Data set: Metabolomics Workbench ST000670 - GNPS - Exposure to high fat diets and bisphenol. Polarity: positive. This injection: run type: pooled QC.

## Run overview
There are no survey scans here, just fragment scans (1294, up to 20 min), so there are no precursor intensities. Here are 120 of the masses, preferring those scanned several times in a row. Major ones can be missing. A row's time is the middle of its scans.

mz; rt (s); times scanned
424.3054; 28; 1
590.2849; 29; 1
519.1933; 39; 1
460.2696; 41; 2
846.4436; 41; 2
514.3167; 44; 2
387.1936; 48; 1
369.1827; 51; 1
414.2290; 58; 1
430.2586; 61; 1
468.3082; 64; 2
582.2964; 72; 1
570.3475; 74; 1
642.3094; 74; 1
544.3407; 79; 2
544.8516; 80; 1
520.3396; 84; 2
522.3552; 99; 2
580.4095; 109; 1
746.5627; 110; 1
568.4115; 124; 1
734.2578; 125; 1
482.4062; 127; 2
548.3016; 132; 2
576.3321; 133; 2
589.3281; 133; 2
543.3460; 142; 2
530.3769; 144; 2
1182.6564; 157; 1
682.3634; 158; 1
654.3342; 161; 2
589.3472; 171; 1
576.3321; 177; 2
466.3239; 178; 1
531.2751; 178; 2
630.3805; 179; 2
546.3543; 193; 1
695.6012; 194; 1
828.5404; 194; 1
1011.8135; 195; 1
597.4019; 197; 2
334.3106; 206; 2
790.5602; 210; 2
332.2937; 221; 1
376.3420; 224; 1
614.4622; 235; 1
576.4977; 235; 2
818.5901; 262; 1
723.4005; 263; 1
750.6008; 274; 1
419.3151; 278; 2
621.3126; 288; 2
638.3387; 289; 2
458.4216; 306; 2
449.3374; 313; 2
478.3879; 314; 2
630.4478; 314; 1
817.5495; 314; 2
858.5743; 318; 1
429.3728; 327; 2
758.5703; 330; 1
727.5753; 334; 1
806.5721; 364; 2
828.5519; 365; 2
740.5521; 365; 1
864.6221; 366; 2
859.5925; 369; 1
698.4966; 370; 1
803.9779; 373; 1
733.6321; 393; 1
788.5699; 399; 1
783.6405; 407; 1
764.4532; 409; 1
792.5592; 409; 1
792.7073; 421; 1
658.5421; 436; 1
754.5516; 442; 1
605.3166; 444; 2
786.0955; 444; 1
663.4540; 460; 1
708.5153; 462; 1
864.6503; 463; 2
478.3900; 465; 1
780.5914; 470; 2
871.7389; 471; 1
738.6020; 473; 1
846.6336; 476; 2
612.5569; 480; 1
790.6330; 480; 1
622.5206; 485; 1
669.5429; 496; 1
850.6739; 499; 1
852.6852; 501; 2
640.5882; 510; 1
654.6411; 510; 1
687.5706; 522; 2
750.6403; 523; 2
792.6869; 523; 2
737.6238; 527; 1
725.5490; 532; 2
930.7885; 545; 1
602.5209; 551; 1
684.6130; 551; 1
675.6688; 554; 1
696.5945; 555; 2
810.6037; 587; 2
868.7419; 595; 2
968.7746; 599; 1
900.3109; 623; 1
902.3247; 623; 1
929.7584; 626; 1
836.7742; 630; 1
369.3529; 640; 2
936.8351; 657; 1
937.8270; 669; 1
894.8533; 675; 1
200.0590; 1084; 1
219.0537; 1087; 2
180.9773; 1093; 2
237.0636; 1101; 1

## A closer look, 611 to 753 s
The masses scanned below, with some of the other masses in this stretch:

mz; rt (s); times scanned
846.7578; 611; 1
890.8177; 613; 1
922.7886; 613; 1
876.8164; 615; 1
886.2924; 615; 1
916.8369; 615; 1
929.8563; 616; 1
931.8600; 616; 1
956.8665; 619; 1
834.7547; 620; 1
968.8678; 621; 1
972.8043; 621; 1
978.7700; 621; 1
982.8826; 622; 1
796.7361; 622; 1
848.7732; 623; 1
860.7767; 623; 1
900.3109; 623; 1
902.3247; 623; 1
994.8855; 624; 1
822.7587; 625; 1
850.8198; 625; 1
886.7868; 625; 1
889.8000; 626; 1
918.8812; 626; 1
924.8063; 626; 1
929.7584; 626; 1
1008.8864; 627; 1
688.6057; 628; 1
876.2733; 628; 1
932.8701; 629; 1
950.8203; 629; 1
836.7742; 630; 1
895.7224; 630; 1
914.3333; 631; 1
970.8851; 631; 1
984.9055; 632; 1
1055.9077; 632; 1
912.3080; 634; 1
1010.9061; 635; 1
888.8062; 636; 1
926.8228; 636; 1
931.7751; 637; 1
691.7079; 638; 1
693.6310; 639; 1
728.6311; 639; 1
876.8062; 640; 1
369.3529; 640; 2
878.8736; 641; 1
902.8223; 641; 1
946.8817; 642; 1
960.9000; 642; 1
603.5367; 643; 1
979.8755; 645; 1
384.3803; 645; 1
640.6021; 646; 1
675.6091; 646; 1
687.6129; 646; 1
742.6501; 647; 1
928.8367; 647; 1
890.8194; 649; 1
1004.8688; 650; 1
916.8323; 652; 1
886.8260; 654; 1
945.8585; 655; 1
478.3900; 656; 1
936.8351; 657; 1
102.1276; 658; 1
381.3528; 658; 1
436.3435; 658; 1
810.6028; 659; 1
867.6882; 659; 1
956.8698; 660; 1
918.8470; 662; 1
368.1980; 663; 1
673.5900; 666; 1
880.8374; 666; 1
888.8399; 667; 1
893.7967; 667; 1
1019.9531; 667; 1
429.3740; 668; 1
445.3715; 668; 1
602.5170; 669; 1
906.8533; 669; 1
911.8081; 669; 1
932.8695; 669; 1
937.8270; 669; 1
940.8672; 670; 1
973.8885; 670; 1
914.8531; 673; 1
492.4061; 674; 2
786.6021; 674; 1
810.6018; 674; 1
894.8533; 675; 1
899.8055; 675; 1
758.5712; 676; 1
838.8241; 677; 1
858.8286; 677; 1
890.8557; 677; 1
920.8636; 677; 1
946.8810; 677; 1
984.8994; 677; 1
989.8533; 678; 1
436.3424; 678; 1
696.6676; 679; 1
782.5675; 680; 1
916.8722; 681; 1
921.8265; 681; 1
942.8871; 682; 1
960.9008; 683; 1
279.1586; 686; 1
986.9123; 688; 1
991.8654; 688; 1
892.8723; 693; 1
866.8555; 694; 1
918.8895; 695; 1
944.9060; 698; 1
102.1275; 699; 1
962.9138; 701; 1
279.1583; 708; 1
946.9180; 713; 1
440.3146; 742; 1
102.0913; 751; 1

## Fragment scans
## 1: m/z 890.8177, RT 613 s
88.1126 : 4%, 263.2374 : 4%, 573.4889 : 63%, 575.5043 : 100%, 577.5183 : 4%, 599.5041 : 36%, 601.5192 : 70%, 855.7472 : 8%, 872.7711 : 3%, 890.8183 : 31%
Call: Tentative composition C56H108NO6+.

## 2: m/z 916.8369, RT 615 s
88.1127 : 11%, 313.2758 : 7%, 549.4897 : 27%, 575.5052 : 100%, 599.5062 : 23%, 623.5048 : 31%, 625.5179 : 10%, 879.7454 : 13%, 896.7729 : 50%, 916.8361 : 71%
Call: Ion C58H110NO6+, likely [M+NH4]+ of C58H106O6; structure open. Estimated probability 0.82.
Peaks:
- 549.4897 C35H65O4+
- 575.5052 C37H67O4+
- 916.8361 C58H110NO6+ precursor

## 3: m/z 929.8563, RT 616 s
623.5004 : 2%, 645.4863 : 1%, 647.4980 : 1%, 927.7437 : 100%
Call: Tentative composition C60H113O6+.

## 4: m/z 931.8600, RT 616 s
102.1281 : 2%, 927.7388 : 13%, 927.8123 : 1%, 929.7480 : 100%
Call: Tentative composition C59H112NO6+. What was isolated is the M+1 isotope of that ion.

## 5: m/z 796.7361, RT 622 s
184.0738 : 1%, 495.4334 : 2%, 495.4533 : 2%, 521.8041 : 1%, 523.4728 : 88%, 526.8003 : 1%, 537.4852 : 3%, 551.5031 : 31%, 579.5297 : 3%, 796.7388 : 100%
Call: Ion C49H98NO6+, likely [M+NH4]+ of C49H94O6; structure open. Estimated probability 0.96.
Peaks:
- 523.4728 C33H63O4+
- 551.5031 C35H67O4+
- 796.7388 C49H98NO6+ precursor

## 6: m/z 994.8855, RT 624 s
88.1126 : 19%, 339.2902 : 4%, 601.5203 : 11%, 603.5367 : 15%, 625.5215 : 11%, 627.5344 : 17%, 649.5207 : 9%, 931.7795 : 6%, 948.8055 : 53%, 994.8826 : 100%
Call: Tentative composition C64H116NO6+. Estimated probability 0.57.
Peaks:
- 339.2902 C21H39O3+
- 601.5203 C39H69O4+
- 603.5367 C39H71O4+
- 625.5215 C41H69O4+
- 627.5344 C41H71O4+
- 994.8826 C64H116NO6+ precursor

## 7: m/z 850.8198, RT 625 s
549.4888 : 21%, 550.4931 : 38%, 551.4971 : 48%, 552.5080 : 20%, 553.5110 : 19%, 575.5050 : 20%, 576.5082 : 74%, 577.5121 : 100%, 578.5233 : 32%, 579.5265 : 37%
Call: Tentative composition C54H108NO5+. This spectrum alone may not be enough to confirm it.

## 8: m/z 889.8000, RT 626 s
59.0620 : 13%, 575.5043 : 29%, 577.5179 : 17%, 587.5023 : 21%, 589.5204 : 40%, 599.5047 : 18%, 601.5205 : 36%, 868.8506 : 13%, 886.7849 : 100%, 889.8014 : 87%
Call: Composition C55H105N2O6+; not identified further. Another ion of the same compound would help confirm this.

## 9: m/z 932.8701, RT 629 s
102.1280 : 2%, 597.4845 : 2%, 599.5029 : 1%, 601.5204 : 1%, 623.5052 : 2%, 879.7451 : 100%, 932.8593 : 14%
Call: Tentative composition C59H114NO6+. Much of the strong signal is not assigned to this ion.

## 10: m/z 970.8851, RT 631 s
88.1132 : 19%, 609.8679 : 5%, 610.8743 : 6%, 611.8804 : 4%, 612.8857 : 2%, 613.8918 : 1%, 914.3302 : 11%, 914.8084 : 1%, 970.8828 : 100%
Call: Tentative composition C62H116NO6+. This scan alone may not settle the call.

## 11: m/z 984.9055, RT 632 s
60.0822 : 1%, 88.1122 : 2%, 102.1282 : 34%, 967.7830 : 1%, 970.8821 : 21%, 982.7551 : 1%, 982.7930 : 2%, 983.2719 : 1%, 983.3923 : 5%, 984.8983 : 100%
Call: Tentative composition C63H118NO6+. Estimated probability 0.85.
Peaks:
- 970.8821 C62H116NO6+ (loss of CH2)
- 984.8983 C63H118NO6+ precursor

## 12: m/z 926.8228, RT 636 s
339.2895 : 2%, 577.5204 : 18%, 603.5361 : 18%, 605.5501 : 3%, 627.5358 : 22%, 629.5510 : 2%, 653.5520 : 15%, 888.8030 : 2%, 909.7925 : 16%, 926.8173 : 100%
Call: Level 3: TG 56:5 | C59H104O6 | [M+NH4]+.
Peaks:
- 339.2895 C21H39O3+
- 577.5204 C37H69O4+
- 603.5361 C39H71O4+
- 605.5501 C39H73O4+
- 627.5358 C41H71O4+
- 629.5510 C41H73O4+
- 653.5520 C43H73O4+
- 888.8030 C56H106NO6+ (loss of C3H2)
- 909.7925 C59H105O6+ (loss of NH3)
- 926.8173 C59H108NO6+ precursor

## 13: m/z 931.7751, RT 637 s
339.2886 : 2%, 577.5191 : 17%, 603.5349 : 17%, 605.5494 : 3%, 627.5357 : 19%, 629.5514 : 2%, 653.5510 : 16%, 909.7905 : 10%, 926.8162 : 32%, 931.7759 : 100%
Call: Elutes with scan 12, and together they fit one molecule, C59H104O6, as [M+NH4]+ there and [M+Na]+ here. So this ion is probably C59H104NaO6+.

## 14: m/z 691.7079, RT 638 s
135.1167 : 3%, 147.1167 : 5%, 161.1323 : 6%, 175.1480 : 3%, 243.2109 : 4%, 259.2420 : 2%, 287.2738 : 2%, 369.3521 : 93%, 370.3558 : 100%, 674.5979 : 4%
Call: Fragments with one fitting formula: 161.1323 C12H17+. Tentative formulas, best first: C45H91N2O2+, score 0.13.

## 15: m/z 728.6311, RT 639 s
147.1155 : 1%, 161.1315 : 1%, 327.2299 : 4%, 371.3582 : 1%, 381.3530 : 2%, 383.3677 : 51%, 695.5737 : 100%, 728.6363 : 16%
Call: Tentative composition C50H82NO2+. This scan alone may not settle the call. Much of the strong signal is not assigned to this ion.

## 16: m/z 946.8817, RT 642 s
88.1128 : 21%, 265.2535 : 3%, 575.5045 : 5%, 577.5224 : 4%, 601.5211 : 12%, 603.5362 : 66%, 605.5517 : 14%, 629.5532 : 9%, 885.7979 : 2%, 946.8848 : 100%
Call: Tentative composition C60H116NO6+. Estimated probability 0.89.
Peaks:
- 575.5045 C37H67O4+
- 577.5224 C37H69O4+
- 603.5362 C39H71O4+
- 605.5517 C39H73O4+
- 946.8848 C60H116NO6+ precursor

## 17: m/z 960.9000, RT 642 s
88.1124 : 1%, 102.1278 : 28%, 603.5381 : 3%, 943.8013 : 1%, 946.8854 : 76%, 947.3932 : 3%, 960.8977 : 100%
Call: Tentative composition C61H118NO6+. Estimated probability 0.80.
Peaks:
- 603.5381 C39H71O4+
- 946.8854 C60H116NO6+ (loss of CH2)
- 960.8977 C61H118NO6+ precursor

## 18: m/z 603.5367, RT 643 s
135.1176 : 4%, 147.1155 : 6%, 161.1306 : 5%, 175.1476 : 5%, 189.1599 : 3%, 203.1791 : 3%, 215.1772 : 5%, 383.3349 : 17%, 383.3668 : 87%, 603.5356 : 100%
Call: Tentative composition C39H71O4+. Estimated probability 0.79.
Peaks:
- 135.1176 C10H15+
- 147.1155 C11H15+
- 175.1476 C13H19+
- 383.3668 C28H47+
- 603.5356 C39H71O4+ precursor

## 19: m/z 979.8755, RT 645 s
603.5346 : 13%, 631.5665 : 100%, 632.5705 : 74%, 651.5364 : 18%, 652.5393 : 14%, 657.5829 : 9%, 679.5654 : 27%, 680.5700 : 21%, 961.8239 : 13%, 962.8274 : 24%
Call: Tentative composition C64H115O6+. Another ion of the same compound would help confirm this. Estimated probability 0.51.
Peaks:
- 603.5346 C39H71O4+
- 631.5665 C41H75O4+
- 651.5364 C43H71O4+
- 657.5829 C43H77O4+
- 679.5654 C45H75O4+

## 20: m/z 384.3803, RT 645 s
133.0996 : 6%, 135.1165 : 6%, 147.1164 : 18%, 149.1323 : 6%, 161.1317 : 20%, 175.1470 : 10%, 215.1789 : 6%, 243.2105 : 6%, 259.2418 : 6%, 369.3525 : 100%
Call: Fragments with one fitting formula: 149.1323 C11H17+, 135.1165 C10H15+.

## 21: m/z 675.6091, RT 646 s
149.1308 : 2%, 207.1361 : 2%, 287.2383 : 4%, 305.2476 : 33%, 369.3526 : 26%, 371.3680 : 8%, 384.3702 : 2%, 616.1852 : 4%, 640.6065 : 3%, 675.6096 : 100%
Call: Tentative composition C47H79O2+. Estimated probability 0.68.
Peaks:
- 207.1361 C13H19O2+
- 287.2383 C20H31O+
- 305.2476 C20H33O2+
- 369.3526 C27H45+
- 371.3680 C27H47+
- 675.6096 C47H79O2+ precursor

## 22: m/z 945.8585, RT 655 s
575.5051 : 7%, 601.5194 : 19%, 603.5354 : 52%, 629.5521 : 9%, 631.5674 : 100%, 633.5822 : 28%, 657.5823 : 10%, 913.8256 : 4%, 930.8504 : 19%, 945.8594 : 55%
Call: Tentative composition C59H113N2O6+. Another ion of the same compound would help confirm this. Estimated probability 0.59.
Peaks:
- 575.5051 C37H67O4+
- 629.5521 C41H73O4+
- 631.5674 C41H75O4+
- 945.8594 C59H113N2O6+ precursor

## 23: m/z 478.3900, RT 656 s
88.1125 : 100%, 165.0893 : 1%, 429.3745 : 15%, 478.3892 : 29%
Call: Tentative composition C29H52NO4+. Estimated probability 0.84.
Peaks:
- 88.1125 C5H14N+
- 478.3892 C29H52NO4+ precursor

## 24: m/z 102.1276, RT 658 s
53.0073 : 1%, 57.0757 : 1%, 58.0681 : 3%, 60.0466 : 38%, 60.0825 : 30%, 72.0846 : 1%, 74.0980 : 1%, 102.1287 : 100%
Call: Tentative composition C6H16N+. May be an in-source fragment.

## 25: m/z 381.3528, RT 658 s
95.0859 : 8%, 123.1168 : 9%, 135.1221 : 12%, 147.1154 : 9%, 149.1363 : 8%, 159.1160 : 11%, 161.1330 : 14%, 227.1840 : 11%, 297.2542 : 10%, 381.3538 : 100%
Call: Tentative composition C28H45+.

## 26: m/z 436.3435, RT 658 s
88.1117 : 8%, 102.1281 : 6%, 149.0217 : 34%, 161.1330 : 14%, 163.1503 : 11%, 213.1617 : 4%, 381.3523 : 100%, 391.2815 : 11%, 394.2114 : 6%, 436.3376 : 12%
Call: Tentative composition C26H46NO4+. Much of the strong signal is not assigned to this ion.

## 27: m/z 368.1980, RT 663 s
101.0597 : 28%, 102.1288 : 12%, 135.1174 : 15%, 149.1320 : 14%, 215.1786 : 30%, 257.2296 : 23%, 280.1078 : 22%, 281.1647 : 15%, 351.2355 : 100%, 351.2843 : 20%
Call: Fragments with one fitting formula: 135.1174 C10H15+, 102.1288 C6H16N+.

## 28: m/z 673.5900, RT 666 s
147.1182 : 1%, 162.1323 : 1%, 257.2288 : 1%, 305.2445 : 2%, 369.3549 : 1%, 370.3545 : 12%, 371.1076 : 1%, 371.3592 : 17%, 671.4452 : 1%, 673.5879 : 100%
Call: Tentative composition C47H77O2+. Another ion of the same compound would help confirm this.

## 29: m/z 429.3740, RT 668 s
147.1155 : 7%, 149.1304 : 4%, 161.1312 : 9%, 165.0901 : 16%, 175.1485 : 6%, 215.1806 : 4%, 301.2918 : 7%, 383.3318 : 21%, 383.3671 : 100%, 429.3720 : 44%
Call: Composition C29H49O2+; not identified further. Estimated probability 0.95. Likely class: Prenol lipids. This scan alone may not settle the call.
Peaks:
- 147.1155 C11H15+
- 161.1312 C12H17+
- 165.0901 C10H13O2+
- 175.1485 C13H19+
- 215.1806 C16H23+
- 383.3318 C27H43O+ (loss of C2H6O)
- 383.3671 C28H47+ (loss of CH2O2)
- 429.3720 C29H49O2+ precursor

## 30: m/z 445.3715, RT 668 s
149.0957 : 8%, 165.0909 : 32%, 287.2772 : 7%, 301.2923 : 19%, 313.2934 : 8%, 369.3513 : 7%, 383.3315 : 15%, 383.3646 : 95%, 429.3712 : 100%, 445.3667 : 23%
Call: Tentative composition C29H49O3+. This spectrum alone may not be enough to confirm it. Estimated probability 0.63.
Peaks:
- 149.0957 C10H13O+
- 165.0909 C10H13O2+
- 369.3513 C27H45+ (loss of C2H4O3)
- 383.3315 C27H43O+ (loss of C2H6O2)
- 383.3646 C28H47+ (loss of CH2O3)
- 445.3667 C29H49O3+ precursor

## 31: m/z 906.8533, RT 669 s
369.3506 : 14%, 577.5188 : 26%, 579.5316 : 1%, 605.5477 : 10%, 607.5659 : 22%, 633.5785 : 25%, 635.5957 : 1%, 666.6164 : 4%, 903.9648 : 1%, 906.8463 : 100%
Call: Level 3: TG 54:1 | C57H108O6 | [M+NH4]+.
Peaks:
- 369.3506 C27H45+
- 577.5188 C37H69O4+
- 605.5477 C39H73O4+
- 607.5659 C39H75O4+
- 633.5785 C41H77O4+
- 906.8463 C57H112NO6+ precursor

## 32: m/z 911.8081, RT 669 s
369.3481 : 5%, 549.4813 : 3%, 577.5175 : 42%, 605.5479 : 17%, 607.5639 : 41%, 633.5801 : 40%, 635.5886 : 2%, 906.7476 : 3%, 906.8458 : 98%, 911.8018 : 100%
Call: Elutes with scan 31, and the two masses fit one molecule, C57H108O6, as [M+NH4]+ there and [M+Na]+ here. So this ion is probably C57H108NaO6+.

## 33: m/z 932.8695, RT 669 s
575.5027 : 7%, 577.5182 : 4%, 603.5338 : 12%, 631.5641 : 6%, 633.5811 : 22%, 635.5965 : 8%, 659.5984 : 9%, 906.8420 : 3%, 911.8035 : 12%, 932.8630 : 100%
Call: triacylglycerol; TG 56:2; C59H110O6; [M+NH4]+.
Peaks:
- 575.5027 C37H67O4+
- 577.5182 C37H69O4+
- 603.5338 C39H71O4+
- 631.5641 C41H75O4+
- 633.5811 C41H77O4+
- 635.5965 C41H79O4+
- 659.5984 C43H79O4+
- 906.8420 C57H112NO6+ (loss of C2H2)
- 932.8630 C59H114NO6+ precursor

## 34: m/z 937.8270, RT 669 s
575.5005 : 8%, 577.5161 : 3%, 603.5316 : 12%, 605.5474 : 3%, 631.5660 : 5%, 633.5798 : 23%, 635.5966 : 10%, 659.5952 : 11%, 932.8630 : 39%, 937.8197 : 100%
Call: Comes out with scan 33, and the two masses fit one molecule, C59H110O6, as [M+NH4]+ there and [M+Na]+ here. That would make the ion C59H110NaO6+.

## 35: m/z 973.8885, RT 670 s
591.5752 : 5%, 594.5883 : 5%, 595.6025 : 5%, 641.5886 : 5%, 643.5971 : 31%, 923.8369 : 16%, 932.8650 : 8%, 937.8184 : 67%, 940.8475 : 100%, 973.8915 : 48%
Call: Tentative composition C61H117N2O6+. Another ion of the same compound would help confirm this. Estimated probability 0.74.
Peaks:
- 591.5752 C39H75O3+
- 595.6025 C39H79O3+
- 641.5886 C43H77O3+
- 932.8650 C59H114NO6+ (loss of C2H3N)
- 973.8915 C61H117N2O6+ precursor

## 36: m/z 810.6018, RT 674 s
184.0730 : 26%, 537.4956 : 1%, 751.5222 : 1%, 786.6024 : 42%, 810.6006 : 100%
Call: Composition C46H85NO8P+; not identified further.

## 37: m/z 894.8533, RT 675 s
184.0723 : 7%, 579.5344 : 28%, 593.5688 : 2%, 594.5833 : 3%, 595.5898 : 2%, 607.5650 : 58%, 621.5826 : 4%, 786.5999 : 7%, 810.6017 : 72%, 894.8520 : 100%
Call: Lipid: TG 53:0 (C56H108O6, [M+NH4]+).
Peaks:
- 579.5344 C37H71O4+
- 607.5650 C39H75O4+
- 621.5826 C40H77O4+
- 894.8520 C56H112NO6+ precursor

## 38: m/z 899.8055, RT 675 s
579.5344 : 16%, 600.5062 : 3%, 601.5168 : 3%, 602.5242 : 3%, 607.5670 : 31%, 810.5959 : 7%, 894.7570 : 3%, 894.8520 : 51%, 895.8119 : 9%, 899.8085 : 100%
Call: Appears at about the same time as scan 37, and the two masses fit one molecule, C56H108O6, as [M+NH4]+ there and [M+Na]+ here. So this ion is probably C56H108NaO6+.

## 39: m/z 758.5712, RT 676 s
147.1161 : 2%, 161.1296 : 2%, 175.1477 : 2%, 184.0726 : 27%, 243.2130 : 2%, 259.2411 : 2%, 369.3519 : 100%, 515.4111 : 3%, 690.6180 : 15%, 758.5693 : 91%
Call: Ion C42H81NO8P+, likely [M+H]+ of C42H80NO8P; structure open. Estimated probability 0.77.
Peaks:
- 184.0726 C5H15NO4P+
- 369.3519 C27H45+
- 758.5693 C42H81NO8P+ precursor

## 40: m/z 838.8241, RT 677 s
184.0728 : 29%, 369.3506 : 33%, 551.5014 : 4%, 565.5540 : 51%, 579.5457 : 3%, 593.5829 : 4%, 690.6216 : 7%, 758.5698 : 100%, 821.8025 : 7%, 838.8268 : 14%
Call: Composition C53H108NO5+; not identified further.

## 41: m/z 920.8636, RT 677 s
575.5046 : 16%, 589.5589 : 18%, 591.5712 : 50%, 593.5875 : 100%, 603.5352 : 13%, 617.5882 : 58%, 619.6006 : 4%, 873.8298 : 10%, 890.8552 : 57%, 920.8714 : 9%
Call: Tentative composition C58H114NO6+. Estimated probability 0.70.
Peaks:
- 589.5589 C39H73O3+
- 591.5712 C39H75O3+
- 593.5875 C39H77O3+
- 617.5882 C41H77O3+
- 873.8298 C57H109O5+ (loss of CH5NO)
- 890.8552 C57H112NO5+ (loss of CH2O)
- 920.8714 C58H114NO6+ precursor

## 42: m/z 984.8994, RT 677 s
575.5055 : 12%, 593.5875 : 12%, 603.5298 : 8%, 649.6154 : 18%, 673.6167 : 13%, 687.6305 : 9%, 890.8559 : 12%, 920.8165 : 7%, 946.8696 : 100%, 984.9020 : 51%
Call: Composition C63H118NO6+; not identified further. This scan alone may not settle the call.

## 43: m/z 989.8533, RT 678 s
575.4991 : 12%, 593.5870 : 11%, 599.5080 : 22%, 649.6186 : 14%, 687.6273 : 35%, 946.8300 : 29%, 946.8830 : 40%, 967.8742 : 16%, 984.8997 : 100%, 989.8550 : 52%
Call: Composition C63H114NaO6+; not identified further. Another ion of the same compound would help confirm this.

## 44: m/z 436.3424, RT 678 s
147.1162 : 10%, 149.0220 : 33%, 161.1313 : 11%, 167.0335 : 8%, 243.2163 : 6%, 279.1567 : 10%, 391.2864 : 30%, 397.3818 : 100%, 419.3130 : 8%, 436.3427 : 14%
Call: Tentative composition C26H46NO4+. Much of the strong signal is not assigned to this ion.

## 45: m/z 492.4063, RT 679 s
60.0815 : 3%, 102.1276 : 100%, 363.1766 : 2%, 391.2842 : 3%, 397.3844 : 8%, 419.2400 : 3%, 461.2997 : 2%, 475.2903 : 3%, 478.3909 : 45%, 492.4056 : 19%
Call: Tentative composition C30H54NO4+. Estimated probability 0.50.
Peaks:
- 102.1276 C6H16N+
- 397.3844 C29H49+ (loss of CH5NO4)
- 478.3909 C29H52NO4+ (loss of CH2)
- 492.4056 C30H54NO4+ precursor

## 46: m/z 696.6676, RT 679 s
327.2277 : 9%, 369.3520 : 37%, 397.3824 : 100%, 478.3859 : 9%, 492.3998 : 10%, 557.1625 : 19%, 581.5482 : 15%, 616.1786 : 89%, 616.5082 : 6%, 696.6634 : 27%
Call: Ion C47H86NO2+, likely [M+NH4]+ of C47H82O2; structure open. Estimated probability 0.97.
Peaks:
- 369.3520 C27H45+
- 397.3824 C29H49+
- 696.6634 C47H86NO2+ precursor
Chance of each structure for C47H82O2 [M+NH4]+:
- SE 29:1/18:1, CCCCCCCCC=CCCCCCCCC(=O)OC1CCC2(C)C(=CCC3C2CCC2(C)C(C(C)CCC(CC)C(C)C)CCC32)C1: 0.14
- CCCCCCCCCC=CCCCCCCCC(=O)OC1CCC2(C)C(=CCC3C2CCC2(C)C(C(C)CCC(C)C(C)C)CCC32)C1: 0.13
- CCCCCCCCCCCCCCCCCCC(=O)OC1CCC2(C)C(=CCC3C2CCC2(C)C(C(C)C=CC(C)C(C)C)CCC32)C1: 0.07
- CC=C(CCC(C)C1CCC2C3CC=C4CC(OC(=O)CCCCCCCCCCCCCCCCC)CCC4(C)C3CCC12C)C(C)C: 0.04
- something else: 0.62

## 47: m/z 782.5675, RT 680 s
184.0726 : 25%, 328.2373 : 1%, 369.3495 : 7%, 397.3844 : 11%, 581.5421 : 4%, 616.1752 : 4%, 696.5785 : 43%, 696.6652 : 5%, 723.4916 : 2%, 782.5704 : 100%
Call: Tentative composition C44H81NO8P+.

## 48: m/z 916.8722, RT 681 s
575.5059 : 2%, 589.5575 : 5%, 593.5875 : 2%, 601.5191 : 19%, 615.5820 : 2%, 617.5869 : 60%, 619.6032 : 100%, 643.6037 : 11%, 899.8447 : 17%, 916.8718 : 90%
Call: Tentative composition C59H114NO5+.
Peaks:
- 589.5575 C39H73O3+
- 617.5869 C41H77O3+
- 619.6032 C41H79O3+
- 643.6037 C43H79O3+
- 899.8447 C59H111O5+ (loss of NH3)
- 916.8718 C59H114NO5+ precursor

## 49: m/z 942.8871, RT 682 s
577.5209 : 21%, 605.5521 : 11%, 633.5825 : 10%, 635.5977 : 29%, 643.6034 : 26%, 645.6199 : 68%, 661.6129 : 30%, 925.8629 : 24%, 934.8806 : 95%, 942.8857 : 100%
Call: Tentative composition C61H116NO5+. Estimated probability 0.80.
Peaks:
- 577.5209 C37H69O4+
- 605.5521 C39H73O4+
- 633.5825 C41H77O4+
- 635.5977 C41H79O4+
- 643.6034 C43H79O3+
- 645.6199 C43H81O3+
- 661.6129 C43H81O4+
- 925.8629 C61H113O5+ (loss of NH3)
- 942.8857 C61H116NO5+ precursor

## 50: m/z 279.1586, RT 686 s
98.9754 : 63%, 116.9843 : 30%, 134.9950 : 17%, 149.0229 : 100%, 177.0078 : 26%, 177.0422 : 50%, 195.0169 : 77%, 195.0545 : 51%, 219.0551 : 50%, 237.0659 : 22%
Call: Ion C16H23O4+, likely [M+H]+ of C16H22O4; structure open. Much of the strong signal is not assigned to this ion.

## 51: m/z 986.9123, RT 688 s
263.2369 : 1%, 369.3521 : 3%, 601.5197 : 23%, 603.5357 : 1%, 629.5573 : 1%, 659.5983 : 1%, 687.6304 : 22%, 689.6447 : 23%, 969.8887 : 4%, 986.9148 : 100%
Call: triacylglycerol; TG 60:3; C63H116O6; [M+NH4]+.
Peaks:
- 369.3521 C27H45+
- 601.5197 C39H69O4+
- 659.5983 C43H79O4+
- 687.6304 C45H83O4+
- 689.6447 C45H85O4+
- 969.8887 C63H117O6+ (loss of NH3)
- 986.9148 C63H120NO6+ precursor

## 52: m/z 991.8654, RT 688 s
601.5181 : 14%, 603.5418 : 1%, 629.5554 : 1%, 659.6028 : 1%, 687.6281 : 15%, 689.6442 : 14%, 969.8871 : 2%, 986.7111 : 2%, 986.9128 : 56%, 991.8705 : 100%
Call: Appears at about the same time as scan 51, and the two masses fit one molecule, C63H116O6, as [M+NH4]+ there and [M+Na]+ here. That would make the ion C63H116NaO6+.

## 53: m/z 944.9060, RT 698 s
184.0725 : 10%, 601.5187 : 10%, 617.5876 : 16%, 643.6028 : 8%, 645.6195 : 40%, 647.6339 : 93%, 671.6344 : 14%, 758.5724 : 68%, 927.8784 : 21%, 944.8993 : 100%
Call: Tentative composition C61H118NO5+.
Peaks:
- 617.5876 C41H77O3+
- 643.6028 C43H79O3+
- 645.6195 C43H81O3+
- 647.6339 C43H83O3+
- 671.6344 C45H83O3+
- 927.8784 C61H115O5+ (loss of NH3)
- 944.8993 C61H118NO5+ precursor

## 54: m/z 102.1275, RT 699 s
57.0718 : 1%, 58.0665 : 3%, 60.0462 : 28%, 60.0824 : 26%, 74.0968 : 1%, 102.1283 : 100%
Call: Tentative composition C6H16N+.

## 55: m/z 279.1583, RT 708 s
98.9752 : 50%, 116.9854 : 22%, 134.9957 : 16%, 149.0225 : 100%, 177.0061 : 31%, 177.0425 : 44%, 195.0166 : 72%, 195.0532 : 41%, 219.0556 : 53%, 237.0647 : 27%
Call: Ion C16H23O4+, likely [M+H]+ of C16H22O4; structure open. Much of the strong signal is not assigned to this ion.

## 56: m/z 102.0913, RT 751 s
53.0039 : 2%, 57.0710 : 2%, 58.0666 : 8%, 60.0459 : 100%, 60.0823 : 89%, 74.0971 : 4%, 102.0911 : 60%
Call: Tentative composition C5H12NO+.

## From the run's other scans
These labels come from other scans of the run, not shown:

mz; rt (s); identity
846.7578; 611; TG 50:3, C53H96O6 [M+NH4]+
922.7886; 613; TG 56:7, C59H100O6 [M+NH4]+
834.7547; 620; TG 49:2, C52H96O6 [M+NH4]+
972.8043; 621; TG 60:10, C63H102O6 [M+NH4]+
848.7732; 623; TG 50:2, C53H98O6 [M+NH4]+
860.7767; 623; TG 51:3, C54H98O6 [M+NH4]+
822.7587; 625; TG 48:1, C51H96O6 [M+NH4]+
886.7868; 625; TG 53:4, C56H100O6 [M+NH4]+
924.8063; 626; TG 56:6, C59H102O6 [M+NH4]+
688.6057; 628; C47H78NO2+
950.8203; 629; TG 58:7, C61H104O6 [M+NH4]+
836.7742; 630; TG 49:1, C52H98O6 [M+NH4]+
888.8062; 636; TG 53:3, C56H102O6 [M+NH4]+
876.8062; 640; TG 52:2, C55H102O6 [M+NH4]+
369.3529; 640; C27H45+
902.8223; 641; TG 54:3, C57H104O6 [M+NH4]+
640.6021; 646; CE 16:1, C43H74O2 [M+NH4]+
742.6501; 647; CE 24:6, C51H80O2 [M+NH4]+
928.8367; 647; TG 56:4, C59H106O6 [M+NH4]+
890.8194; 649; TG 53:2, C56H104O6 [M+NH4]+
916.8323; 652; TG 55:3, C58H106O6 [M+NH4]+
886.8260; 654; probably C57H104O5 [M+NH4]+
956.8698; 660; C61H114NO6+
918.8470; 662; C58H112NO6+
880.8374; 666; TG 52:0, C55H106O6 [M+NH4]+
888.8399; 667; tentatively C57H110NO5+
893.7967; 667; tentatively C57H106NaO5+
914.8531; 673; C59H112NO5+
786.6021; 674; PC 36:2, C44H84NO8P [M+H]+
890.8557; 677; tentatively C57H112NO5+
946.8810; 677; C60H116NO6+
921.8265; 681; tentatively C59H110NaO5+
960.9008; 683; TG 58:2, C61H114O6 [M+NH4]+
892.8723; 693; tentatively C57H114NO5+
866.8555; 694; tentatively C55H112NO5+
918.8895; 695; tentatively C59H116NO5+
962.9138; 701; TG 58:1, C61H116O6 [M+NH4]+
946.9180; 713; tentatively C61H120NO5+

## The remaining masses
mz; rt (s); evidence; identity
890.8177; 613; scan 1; tentatively C56H108NO6+
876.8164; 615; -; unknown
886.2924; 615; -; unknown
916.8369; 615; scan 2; probably C58H106O6 [M+NH4]+
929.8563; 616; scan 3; tentatively C60H113O6+
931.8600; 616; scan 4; perhaps an isotope peak of C59H112NO6+
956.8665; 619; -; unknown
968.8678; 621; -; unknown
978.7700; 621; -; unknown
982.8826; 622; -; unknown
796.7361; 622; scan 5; probably C49H94O6 [M+NH4]+
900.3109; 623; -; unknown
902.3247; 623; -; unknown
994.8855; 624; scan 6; tentatively C64H116NO6+
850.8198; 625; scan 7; tentatively C54H108NO5+
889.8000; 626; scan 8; probably C55H105N2O6+
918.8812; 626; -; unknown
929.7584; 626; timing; probably [M+Na]+ of the molecule that gives 924.8063 (TG 56:6)
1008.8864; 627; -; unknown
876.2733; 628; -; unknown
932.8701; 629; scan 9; tentatively C59H114NO6+ (the spectrum may be mixed)
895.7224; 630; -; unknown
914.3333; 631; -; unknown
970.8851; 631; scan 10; tentatively C62H116NO6+
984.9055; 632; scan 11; tentatively C63H118NO6+
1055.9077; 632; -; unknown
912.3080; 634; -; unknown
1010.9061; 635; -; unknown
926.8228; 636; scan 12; TG 56:5, C59H104O6 [M+NH4]+
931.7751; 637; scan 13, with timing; probably [M+Na]+ of the molecule that gives 926.8228 (TG 56:5)
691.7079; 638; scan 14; unknown
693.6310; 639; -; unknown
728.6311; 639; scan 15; tentatively C50H82NO2+ (the spectrum may be mixed)
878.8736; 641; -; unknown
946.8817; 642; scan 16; tentatively C60H116NO6+
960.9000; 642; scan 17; tentatively C61H118NO6+
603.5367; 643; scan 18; tentatively C39H71O4+
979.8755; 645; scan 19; tentatively C64H115O6+
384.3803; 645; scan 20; unknown
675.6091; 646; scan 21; tentatively C47H79O2+
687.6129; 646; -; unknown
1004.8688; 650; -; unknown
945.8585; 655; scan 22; tentatively C59H113N2O6+
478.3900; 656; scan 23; tentatively C29H52NO4+
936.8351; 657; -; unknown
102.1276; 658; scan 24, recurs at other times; tentatively C6H16N+ (perhaps background, or a peak's tail)
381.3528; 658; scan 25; tentatively C28H45+
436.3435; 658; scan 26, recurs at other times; tentatively C26H46NO4+ (the spectrum may be mixed) (perhaps background, or a peak's tail)
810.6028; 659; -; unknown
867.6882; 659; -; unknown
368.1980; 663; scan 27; unknown
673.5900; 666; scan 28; tentatively C47H77O2+
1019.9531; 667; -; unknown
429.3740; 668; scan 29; probably C29H49O2+
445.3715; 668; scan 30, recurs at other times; tentatively C29H49O3+ (perhaps background, or a peak's tail)
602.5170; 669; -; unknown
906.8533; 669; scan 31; TG 54:1, C57H108O6 [M+NH4]+
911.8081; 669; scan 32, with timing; probably [M+Na]+ of the molecule that gives 906.8533 (TG 54:1)
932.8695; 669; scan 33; TG 56:2, C59H110O6 [M+NH4]+
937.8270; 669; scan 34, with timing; probably [M+Na]+ of the molecule that gives 932.8695 (TG 56:2)
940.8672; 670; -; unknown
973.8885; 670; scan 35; tentatively C61H117N2O6+
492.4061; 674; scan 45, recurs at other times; tentatively C30H54NO4+ (perhaps background, or a peak's tail)
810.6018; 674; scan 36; probably C46H85NO8P+
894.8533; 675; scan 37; TG 53:0, C56H108O6 [M+NH4]+
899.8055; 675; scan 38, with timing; probably [M+Na]+ of the molecule that gives 894.8533 (TG 53:0)
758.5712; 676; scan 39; probably C42H80NO8P [M+H]+
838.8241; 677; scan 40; probably C53H108NO5+
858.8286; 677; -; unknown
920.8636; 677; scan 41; tentatively C58H114NO6+
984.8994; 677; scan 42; probably C63H118NO6+
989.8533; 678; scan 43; probably C63H114NaO6+
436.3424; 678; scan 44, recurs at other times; tentatively C26H46NO4+ (the spectrum may be mixed) (perhaps background, or a peak's tail)
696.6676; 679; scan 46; probably C47H82O2 [M+NH4]+
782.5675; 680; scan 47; tentatively C44H81NO8P+
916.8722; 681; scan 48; tentatively C59H114NO5+
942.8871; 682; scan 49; tentatively C61H116NO5+
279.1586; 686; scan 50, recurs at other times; probably C16H22O4 [M+H]+ (the spectrum may be mixed) (perhaps background, or a peak's tail)
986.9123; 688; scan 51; TG 60:3, C63H116O6 [M+NH4]+
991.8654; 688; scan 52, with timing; probably [M+Na]+ of the molecule that gives 986.9123 (TG 60:3)
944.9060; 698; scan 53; tentatively C61H118NO5+
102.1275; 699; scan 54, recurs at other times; tentatively C6H16N+ (perhaps background, or a peak's tail)
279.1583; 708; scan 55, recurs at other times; probably C16H22O4 [M+H]+ (the spectrum may be mixed) (perhaps background, or a peak's tail)
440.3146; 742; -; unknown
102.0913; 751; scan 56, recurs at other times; tentatively C5H12NO+ (perhaps background, or a peak's tail)

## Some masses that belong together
- At 626 s, 2 masses probably come from one molecule, TG 56:6 (C59H102O6): 924.8063 [M+NH4]+ and 929.7584 [M+Na]+.
- At 636 s, 2 masses probably come from one molecule, TG 56:5 (C59H104O6): 926.8228 [M+NH4]+ and 931.7751 [M+Na]+.
- At 669 s, 2 masses probably come from one molecule, TG 54:1 (C57H108O6): 906.8533 [M+NH4]+ and 911.8081 [M+Na]+.
- At 669 s, 2 masses probably come from one molecule, TG 56:2 (C59H110O6): 932.8695 [M+NH4]+ and 937.8270 [M+Na]+.
- At 675 s, 2 masses probably come from one molecule, TG 53:0 (C56H108O6): 894.8533 [M+NH4]+ and 899.8055 [M+Na]+.
- At 688 s, 2 masses probably come from one molecule, TG 60:3 (C63H116O6): 986.9123 [M+NH4]+ and 991.8654 [M+Na]+.